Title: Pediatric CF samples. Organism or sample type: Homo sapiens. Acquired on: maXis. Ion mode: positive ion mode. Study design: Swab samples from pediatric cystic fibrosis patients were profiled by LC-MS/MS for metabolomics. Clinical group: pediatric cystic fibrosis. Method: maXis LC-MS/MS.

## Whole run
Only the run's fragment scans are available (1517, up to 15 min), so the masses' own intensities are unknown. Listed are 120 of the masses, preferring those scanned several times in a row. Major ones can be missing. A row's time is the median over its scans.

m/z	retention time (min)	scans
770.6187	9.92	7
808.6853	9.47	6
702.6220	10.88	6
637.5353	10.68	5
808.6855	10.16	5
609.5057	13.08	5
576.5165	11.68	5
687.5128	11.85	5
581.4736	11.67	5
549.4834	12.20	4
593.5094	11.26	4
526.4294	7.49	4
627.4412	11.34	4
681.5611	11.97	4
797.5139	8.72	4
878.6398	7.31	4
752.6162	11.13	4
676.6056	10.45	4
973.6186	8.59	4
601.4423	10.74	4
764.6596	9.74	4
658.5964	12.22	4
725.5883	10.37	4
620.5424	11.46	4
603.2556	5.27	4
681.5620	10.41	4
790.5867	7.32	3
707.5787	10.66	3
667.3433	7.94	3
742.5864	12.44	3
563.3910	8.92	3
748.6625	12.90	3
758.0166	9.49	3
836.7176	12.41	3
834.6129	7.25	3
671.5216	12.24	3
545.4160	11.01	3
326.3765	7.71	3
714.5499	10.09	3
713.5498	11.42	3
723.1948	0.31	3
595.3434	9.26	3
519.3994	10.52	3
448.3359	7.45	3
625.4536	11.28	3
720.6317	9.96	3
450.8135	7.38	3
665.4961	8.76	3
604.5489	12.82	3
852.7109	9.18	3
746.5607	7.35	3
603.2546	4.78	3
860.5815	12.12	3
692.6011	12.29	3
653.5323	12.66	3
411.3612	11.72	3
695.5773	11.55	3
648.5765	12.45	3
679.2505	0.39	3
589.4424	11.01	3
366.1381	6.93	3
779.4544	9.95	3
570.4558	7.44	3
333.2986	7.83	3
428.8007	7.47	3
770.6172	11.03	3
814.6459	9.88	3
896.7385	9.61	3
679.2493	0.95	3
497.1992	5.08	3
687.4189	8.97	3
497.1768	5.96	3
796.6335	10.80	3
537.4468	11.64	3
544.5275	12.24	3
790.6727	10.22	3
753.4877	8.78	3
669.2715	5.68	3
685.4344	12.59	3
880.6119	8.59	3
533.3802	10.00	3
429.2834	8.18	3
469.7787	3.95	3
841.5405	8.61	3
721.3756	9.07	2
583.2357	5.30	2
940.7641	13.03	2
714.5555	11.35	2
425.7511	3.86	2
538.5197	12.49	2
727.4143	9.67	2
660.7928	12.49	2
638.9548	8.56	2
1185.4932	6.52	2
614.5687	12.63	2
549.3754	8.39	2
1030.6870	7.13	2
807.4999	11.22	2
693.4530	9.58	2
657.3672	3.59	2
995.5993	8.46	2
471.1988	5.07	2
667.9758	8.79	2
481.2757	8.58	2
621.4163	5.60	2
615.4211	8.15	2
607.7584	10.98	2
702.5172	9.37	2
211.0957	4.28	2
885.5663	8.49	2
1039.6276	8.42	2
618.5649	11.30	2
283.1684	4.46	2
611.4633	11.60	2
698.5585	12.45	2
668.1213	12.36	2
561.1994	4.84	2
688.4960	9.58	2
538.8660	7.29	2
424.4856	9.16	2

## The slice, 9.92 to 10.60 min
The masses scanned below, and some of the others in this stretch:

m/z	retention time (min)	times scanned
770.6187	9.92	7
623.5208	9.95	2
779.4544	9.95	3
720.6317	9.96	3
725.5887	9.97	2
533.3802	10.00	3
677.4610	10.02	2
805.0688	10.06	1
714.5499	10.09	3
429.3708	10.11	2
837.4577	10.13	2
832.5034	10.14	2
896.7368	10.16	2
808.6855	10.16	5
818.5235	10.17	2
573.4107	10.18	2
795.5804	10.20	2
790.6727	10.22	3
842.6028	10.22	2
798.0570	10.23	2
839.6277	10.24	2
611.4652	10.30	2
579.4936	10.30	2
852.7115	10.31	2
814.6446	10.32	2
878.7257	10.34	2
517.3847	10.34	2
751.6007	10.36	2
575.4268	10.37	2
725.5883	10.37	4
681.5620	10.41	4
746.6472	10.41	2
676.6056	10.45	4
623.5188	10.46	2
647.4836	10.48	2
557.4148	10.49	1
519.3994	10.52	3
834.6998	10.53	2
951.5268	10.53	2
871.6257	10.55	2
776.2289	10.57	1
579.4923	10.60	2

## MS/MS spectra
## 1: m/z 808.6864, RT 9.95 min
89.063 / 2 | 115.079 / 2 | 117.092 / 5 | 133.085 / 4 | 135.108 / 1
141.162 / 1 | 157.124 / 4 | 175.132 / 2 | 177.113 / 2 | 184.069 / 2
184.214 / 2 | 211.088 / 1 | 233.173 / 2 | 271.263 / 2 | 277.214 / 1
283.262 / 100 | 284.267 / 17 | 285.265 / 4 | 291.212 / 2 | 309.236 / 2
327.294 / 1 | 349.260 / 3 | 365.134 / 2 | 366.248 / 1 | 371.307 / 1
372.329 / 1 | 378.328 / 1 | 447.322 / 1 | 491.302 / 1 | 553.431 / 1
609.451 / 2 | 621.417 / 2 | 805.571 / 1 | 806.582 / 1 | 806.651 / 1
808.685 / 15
Tentative composition C45H94NO10+.
Assigned peaks: 117.092 = C6H13O2+ | 283.262 = C18H35O2+ | 808.685 = C45H94NO10+ precursor
Ranked candidates for C45H90O10 [M+NH4]+: CCCCCCCCCCCCCCCC(=O)OCCOCCOCCOCCOCCOCCOCCOCCOCCCCCCCCCCCCC 0.48 | something else 0.52

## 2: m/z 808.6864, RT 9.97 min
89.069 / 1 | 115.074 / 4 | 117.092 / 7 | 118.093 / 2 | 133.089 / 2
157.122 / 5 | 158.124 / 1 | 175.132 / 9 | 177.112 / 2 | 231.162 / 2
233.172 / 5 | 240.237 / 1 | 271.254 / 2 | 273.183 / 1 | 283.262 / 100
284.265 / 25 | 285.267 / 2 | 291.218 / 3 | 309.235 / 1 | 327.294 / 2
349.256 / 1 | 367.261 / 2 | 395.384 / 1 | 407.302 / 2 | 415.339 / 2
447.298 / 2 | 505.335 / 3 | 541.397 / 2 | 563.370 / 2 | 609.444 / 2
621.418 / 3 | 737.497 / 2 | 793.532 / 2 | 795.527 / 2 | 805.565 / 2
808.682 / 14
[M+NH4]+ of C45H90O10; a weak lead is CCCCCCCCCCCCCCCC(=O)OCCOCCOCCOCCOCCOCCOCCOCCOCCCCCCCCCCCCC or something close to it. This scan alone may not settle the call.
Assigned peaks: 117.092 = C6H13O2+ | 157.122 = C9H17O2+ | 175.132 = C9H19O3+ | 283.262 = C18H35O2+ | 808.682 = C45H94NO10+ precursor

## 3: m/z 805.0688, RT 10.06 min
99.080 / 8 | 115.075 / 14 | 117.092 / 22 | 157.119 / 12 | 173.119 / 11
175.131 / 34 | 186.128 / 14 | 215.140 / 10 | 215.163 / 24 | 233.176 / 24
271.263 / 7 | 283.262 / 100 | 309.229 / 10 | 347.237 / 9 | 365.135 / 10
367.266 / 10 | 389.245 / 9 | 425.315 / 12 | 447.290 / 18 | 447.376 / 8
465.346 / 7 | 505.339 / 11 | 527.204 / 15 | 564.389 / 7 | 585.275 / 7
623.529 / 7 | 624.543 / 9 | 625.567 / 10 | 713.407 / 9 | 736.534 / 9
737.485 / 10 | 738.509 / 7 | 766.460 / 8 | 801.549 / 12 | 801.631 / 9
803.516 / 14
Low-mass fragments fit 115.075 C6H11O2+, 99.080 C6H11O+.

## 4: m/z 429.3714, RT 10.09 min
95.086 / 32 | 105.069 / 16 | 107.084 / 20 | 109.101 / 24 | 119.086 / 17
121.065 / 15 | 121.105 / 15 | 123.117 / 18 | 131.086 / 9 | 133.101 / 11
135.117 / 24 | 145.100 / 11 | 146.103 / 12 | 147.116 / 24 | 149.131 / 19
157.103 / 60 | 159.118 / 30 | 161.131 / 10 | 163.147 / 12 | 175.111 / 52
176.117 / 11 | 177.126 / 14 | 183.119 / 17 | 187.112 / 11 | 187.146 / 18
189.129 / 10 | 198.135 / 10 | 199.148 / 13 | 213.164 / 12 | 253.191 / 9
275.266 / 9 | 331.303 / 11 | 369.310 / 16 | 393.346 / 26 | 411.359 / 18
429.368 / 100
Low-mass fragments fit 163.147 C12H19+, 161.131 C12H17+, 147.116 C11H15+, 145.100 C11H13+, 135.117 C10H15+, 133.101 C10H13+, 123.117 C9H15+, 121.065 C8H9O+, 119.086 C9H11+, 109.101 C8H13+, 107.084 C8H11+, 105.069 C8H9+.

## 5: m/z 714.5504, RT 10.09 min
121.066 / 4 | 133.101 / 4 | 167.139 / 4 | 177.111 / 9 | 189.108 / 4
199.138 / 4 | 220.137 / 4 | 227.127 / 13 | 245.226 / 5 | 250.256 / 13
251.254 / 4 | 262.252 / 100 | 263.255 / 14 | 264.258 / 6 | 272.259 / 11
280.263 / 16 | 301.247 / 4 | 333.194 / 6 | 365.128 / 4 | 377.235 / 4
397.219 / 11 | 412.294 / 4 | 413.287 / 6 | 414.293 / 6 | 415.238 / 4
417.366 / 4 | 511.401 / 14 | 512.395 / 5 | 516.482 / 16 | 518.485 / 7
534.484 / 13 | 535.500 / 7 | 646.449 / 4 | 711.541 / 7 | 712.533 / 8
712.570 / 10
Probably HexCer 34:2;O3, C40H75NO9, as [M+H]+.
Assigned peaks: 133.101 = C10H13+ | 227.127 = C12H19O4+ | 245.226 = C18H29+ | 262.252 = C18H32N+ | 272.259 = C16H34NO2+ | 280.263 = C18H34NO+ | 413.287 = C23H41O6+ | 512.395 = C29H54NO6+ | 534.484 = C34H64NO3+

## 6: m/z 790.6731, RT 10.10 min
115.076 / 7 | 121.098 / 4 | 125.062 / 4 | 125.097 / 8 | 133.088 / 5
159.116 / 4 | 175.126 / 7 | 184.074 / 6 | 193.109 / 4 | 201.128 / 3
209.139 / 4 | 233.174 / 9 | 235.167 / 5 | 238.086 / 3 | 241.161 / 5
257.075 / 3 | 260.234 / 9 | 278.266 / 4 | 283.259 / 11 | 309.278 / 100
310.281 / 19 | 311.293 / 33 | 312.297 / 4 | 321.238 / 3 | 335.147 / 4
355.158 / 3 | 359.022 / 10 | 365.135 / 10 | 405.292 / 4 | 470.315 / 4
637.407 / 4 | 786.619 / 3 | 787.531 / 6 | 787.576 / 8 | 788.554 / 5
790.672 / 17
Tentative composition C45H92NO9+. This scan alone may not settle the call.
Assigned peaks: 115.076 = C6H11O2+ | 159.116 = C12H15+ | 233.174 = C12H25O4+ | 235.167 = C15H23O2+ | 309.278 = C20H37O2+ | 311.293 = C20H39O2+ | 790.672 = C45H92NO9+ precursor

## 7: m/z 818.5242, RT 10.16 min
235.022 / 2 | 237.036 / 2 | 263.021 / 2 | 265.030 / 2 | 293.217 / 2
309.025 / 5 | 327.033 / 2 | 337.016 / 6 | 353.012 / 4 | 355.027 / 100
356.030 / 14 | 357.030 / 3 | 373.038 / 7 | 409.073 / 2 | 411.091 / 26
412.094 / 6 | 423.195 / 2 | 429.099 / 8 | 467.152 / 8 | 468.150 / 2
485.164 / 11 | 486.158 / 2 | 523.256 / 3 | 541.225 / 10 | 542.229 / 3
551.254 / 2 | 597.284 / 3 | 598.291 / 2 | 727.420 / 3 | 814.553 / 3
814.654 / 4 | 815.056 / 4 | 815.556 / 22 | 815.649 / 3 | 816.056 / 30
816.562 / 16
Tentative composition C42H76NO14+. This ion alone may not settle the call.
Assigned peaks: 337.016 = C14H9O10+ | 353.012 = C14H9O11+ | 355.027 = C14H11O11+ | 373.038 = C14H13O12+ | 411.091 = C18H19O11+

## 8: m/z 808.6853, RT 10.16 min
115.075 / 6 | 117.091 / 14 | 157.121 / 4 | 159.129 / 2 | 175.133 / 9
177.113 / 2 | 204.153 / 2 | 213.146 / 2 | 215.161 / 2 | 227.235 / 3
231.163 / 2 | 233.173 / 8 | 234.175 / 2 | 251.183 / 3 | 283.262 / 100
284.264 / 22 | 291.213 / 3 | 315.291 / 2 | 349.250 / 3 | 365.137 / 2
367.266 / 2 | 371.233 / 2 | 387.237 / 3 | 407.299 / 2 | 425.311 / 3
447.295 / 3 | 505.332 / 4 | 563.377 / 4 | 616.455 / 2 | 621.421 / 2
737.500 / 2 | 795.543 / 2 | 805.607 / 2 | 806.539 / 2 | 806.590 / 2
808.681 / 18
[M+NH4]+ of C45H90O10; a weak lead is CCCCCCCCCCCCCCCC(=O)OCCOCCOCCOCCOCCOCCOCCOCCOCCCCCCCCCCCCC or something close to it. This scan alone may not settle the call.
Assigned peaks: 115.075 = C6H11O2+ | 117.091 = C6H13O2+ | 175.133 = C9H19O3+ | 283.262 = C18H35O2+ | 808.681 = C45H94NO10+ precursor

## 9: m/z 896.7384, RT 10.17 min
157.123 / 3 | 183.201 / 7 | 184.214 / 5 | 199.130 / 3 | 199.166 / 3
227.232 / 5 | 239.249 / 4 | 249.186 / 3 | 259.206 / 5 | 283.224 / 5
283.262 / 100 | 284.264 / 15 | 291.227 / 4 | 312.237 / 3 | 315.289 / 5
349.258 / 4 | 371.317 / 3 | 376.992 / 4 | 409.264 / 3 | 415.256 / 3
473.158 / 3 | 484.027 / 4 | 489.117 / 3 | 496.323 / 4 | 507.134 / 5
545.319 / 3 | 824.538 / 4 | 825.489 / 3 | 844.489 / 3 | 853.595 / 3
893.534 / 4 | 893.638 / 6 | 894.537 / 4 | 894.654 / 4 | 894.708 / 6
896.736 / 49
Tentative composition C58H99NNaO4+. This ion alone may not settle the call.
Assigned peaks: 283.224 = C15H32NaO3+ | 283.262 = C18H35O2+ | 315.289 = C19H39O3+ | 896.736 = C58H99NNaO4+ precursor

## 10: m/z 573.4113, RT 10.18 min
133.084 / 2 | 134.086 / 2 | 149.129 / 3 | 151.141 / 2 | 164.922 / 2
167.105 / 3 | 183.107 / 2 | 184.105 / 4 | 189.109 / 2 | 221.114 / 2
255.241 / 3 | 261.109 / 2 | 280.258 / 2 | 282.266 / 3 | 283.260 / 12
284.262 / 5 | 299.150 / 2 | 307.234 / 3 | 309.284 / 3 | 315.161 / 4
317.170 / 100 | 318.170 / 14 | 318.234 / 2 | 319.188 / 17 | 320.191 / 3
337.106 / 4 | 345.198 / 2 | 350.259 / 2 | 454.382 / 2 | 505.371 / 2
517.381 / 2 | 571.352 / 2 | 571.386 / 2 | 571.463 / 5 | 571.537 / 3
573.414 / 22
Tentative composition C33H58NaO6+. This scan alone may not settle the call.
Assigned peaks: 317.170 = C17H26NaO4+ | 573.414 = C33H58NaO6+ precursor

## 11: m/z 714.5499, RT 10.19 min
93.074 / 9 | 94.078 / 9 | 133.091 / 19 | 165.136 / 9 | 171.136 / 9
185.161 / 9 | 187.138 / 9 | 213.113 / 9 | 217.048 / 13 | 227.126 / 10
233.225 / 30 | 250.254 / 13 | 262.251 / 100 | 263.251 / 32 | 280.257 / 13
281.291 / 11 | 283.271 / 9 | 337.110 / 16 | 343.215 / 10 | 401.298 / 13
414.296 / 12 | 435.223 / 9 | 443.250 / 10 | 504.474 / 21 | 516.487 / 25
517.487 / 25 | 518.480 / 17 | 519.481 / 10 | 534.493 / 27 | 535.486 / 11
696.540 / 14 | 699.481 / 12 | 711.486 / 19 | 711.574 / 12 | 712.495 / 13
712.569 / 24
Ion C40H76NO9+, likely [M+H]+ of C40H75NO9; structure open.

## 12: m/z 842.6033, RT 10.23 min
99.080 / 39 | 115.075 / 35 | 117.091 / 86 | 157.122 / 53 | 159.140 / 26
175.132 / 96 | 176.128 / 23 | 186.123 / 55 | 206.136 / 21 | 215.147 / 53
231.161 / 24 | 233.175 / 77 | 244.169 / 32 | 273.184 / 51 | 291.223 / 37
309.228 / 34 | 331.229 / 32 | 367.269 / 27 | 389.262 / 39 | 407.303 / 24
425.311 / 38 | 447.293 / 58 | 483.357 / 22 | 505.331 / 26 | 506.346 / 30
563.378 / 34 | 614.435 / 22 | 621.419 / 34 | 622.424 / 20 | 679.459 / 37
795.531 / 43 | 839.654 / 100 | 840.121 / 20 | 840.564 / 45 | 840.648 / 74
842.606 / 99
Low-mass fragments fit 157.122 C9H17O2+.

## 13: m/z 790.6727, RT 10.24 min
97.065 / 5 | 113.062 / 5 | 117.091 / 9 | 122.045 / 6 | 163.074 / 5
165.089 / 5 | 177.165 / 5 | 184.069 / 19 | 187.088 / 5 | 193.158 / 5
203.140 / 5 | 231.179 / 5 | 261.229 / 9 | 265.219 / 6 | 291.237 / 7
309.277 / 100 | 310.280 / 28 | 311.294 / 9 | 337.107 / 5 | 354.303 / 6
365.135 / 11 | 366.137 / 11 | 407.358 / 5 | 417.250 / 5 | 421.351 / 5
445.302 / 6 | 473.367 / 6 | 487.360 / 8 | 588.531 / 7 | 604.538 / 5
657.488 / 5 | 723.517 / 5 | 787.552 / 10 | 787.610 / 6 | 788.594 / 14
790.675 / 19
Ion C45H92NO9+, likely [M+NH4]+ of C45H88O9; structure open. This scan alone may not settle the call.
Assigned peaks: 97.065 = C6H9O+ | 117.091 = C6H13O2+ | 193.158 = C13H21O+ | 309.277 = C20H37O2+ | 311.294 = C20H39O2+ | 421.351 = C23H49O6+ | 790.675 = C45H92NO9+ precursor
Ranked candidates for C45H88O9 [M+NH4]+: CCCCCCCCC=CCCCCCCCC(=O)OCCOCCOCCOCCOCCOCCOCCOCCCCCCCCCCCCC (in silico) 0.15 | something else 0.85

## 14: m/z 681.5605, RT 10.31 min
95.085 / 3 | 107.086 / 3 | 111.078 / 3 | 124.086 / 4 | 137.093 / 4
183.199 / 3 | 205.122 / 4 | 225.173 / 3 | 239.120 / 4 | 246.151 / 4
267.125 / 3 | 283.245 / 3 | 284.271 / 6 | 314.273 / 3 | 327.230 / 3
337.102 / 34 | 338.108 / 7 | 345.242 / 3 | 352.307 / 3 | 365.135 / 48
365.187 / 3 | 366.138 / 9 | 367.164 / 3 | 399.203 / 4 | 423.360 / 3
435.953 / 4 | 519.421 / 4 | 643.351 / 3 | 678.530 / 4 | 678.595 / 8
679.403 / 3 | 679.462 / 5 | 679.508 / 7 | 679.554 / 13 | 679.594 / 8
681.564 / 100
Low-mass fragments fit 95.085 C7H11+.

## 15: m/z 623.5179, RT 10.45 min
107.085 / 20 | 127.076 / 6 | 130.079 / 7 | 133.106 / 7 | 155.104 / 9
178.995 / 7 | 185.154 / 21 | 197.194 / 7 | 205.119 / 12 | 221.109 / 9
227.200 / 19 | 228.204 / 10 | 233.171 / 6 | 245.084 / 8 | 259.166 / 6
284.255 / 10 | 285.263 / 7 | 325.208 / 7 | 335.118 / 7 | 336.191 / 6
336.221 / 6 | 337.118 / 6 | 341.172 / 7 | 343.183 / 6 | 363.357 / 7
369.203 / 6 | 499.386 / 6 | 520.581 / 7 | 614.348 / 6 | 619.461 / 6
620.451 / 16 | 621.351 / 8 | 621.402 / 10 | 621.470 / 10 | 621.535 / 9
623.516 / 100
Low-mass fragments fit 127.076 C7H11O2+, 107.085 C8H11+.

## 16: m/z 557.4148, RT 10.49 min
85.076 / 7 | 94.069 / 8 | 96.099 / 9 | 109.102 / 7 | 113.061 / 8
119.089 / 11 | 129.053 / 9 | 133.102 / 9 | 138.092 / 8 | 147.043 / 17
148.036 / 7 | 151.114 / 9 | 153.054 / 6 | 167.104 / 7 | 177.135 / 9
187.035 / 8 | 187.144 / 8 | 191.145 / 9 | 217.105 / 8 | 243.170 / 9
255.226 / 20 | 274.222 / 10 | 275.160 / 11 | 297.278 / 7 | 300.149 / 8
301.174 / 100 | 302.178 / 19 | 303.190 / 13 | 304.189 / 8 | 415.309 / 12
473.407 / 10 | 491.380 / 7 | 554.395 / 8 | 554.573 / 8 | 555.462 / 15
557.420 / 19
Low-mass fragments fit 153.054 C8H9O3+, 138.092 C8H12NO+, 85.076 C4H9N2+.

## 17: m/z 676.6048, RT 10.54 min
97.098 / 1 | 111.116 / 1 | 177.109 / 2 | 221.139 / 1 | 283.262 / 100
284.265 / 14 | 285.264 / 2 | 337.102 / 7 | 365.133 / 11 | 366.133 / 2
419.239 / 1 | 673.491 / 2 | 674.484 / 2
[M+NH4]+ of C39H78O7; probably CCCCCCCCCCCCCCCC(=O)OCCOCCOCCOCCOCCOCCCCCCCCCCCCC or a near isomer.
Assigned peaks: 283.262 = C18H35O2+

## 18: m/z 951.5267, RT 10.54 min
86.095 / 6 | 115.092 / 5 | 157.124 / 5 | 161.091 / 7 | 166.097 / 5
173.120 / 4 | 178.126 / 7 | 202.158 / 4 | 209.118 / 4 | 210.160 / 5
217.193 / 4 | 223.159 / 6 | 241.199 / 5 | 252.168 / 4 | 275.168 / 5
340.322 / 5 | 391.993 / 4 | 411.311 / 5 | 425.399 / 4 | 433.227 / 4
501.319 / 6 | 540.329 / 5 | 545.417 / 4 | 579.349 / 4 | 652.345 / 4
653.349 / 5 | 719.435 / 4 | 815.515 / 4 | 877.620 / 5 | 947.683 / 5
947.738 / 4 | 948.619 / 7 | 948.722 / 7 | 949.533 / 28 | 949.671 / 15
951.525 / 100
Low-mass fragments fit 166.097 C8H12N3O+, 161.091 C6H13N2O3+.

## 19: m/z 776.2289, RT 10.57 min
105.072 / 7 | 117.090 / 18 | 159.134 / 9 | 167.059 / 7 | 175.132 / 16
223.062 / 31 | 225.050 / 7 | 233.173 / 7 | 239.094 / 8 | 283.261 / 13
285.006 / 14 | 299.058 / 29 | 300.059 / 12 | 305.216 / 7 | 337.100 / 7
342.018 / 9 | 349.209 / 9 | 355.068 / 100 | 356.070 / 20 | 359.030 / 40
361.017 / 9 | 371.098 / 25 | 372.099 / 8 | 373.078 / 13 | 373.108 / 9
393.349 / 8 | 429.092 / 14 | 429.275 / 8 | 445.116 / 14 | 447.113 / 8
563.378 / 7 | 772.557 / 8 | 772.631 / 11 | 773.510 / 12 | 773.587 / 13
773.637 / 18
Reads as siloxane background ion. This scan alone may not settle the call.

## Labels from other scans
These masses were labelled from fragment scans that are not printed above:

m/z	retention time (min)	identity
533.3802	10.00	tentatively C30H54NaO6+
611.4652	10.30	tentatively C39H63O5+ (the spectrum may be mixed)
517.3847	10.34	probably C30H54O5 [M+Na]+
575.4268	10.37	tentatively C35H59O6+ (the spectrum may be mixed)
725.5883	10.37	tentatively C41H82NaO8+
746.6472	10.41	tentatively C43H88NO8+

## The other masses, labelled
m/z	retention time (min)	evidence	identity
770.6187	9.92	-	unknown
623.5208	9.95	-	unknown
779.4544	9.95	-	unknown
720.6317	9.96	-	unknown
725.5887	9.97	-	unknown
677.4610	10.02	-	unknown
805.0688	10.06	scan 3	unknown
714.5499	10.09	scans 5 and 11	likely HexCer 34:2;O3, C40H75NO9 [M+H]+
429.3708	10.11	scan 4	unknown
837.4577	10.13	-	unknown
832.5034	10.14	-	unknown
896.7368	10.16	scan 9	tentatively C58H99NNaO4+
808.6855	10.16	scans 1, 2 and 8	tentatively CCCCCCCCCCCCCCCC(=O)OCCOCCOCCOCCOCCOCCOCCOCCOCCCCCCCCCCCCC or an isomer, C45H90O10 [M+NH4]+, usually a lab contaminant
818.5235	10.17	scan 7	tentatively C42H76NO14+
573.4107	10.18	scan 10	tentatively C33H58NaO6+
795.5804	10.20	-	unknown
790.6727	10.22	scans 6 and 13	probably C45H88O9 [M+NH4]+
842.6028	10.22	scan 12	unknown
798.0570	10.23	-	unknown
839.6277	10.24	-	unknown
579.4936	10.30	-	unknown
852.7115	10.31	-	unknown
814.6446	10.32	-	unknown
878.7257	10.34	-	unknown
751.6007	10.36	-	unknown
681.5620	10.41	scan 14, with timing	probably [M+Na]+ of the molecule that gives 676.6056 (C39H78O7), usually a lab contaminant
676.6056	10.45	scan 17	likely CCCCCCCCCCCCCCCC(=O)OCCOCCOCCOCCOCCOCCCCCCCCCCCCC or an isomer, C39H78O7 [M+NH4]+, usually a lab contaminant
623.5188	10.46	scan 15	unknown
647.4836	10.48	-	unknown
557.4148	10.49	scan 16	unknown
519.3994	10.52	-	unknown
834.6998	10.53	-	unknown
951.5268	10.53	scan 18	unknown
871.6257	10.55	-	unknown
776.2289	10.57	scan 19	probably a siloxane background ion
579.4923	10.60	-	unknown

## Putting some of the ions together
- At 10.45 min, 2 masses probably come from one molecule, likely CCCCCCCCCCCCCCCC(=O)OCCOCCOCCOCCOCCOCCCCCCCCCCCCC or an isomer (C39H78O7), usually a lab contaminant: 676.6056 [M+NH4]+ and 681.5620 [M+Na]+.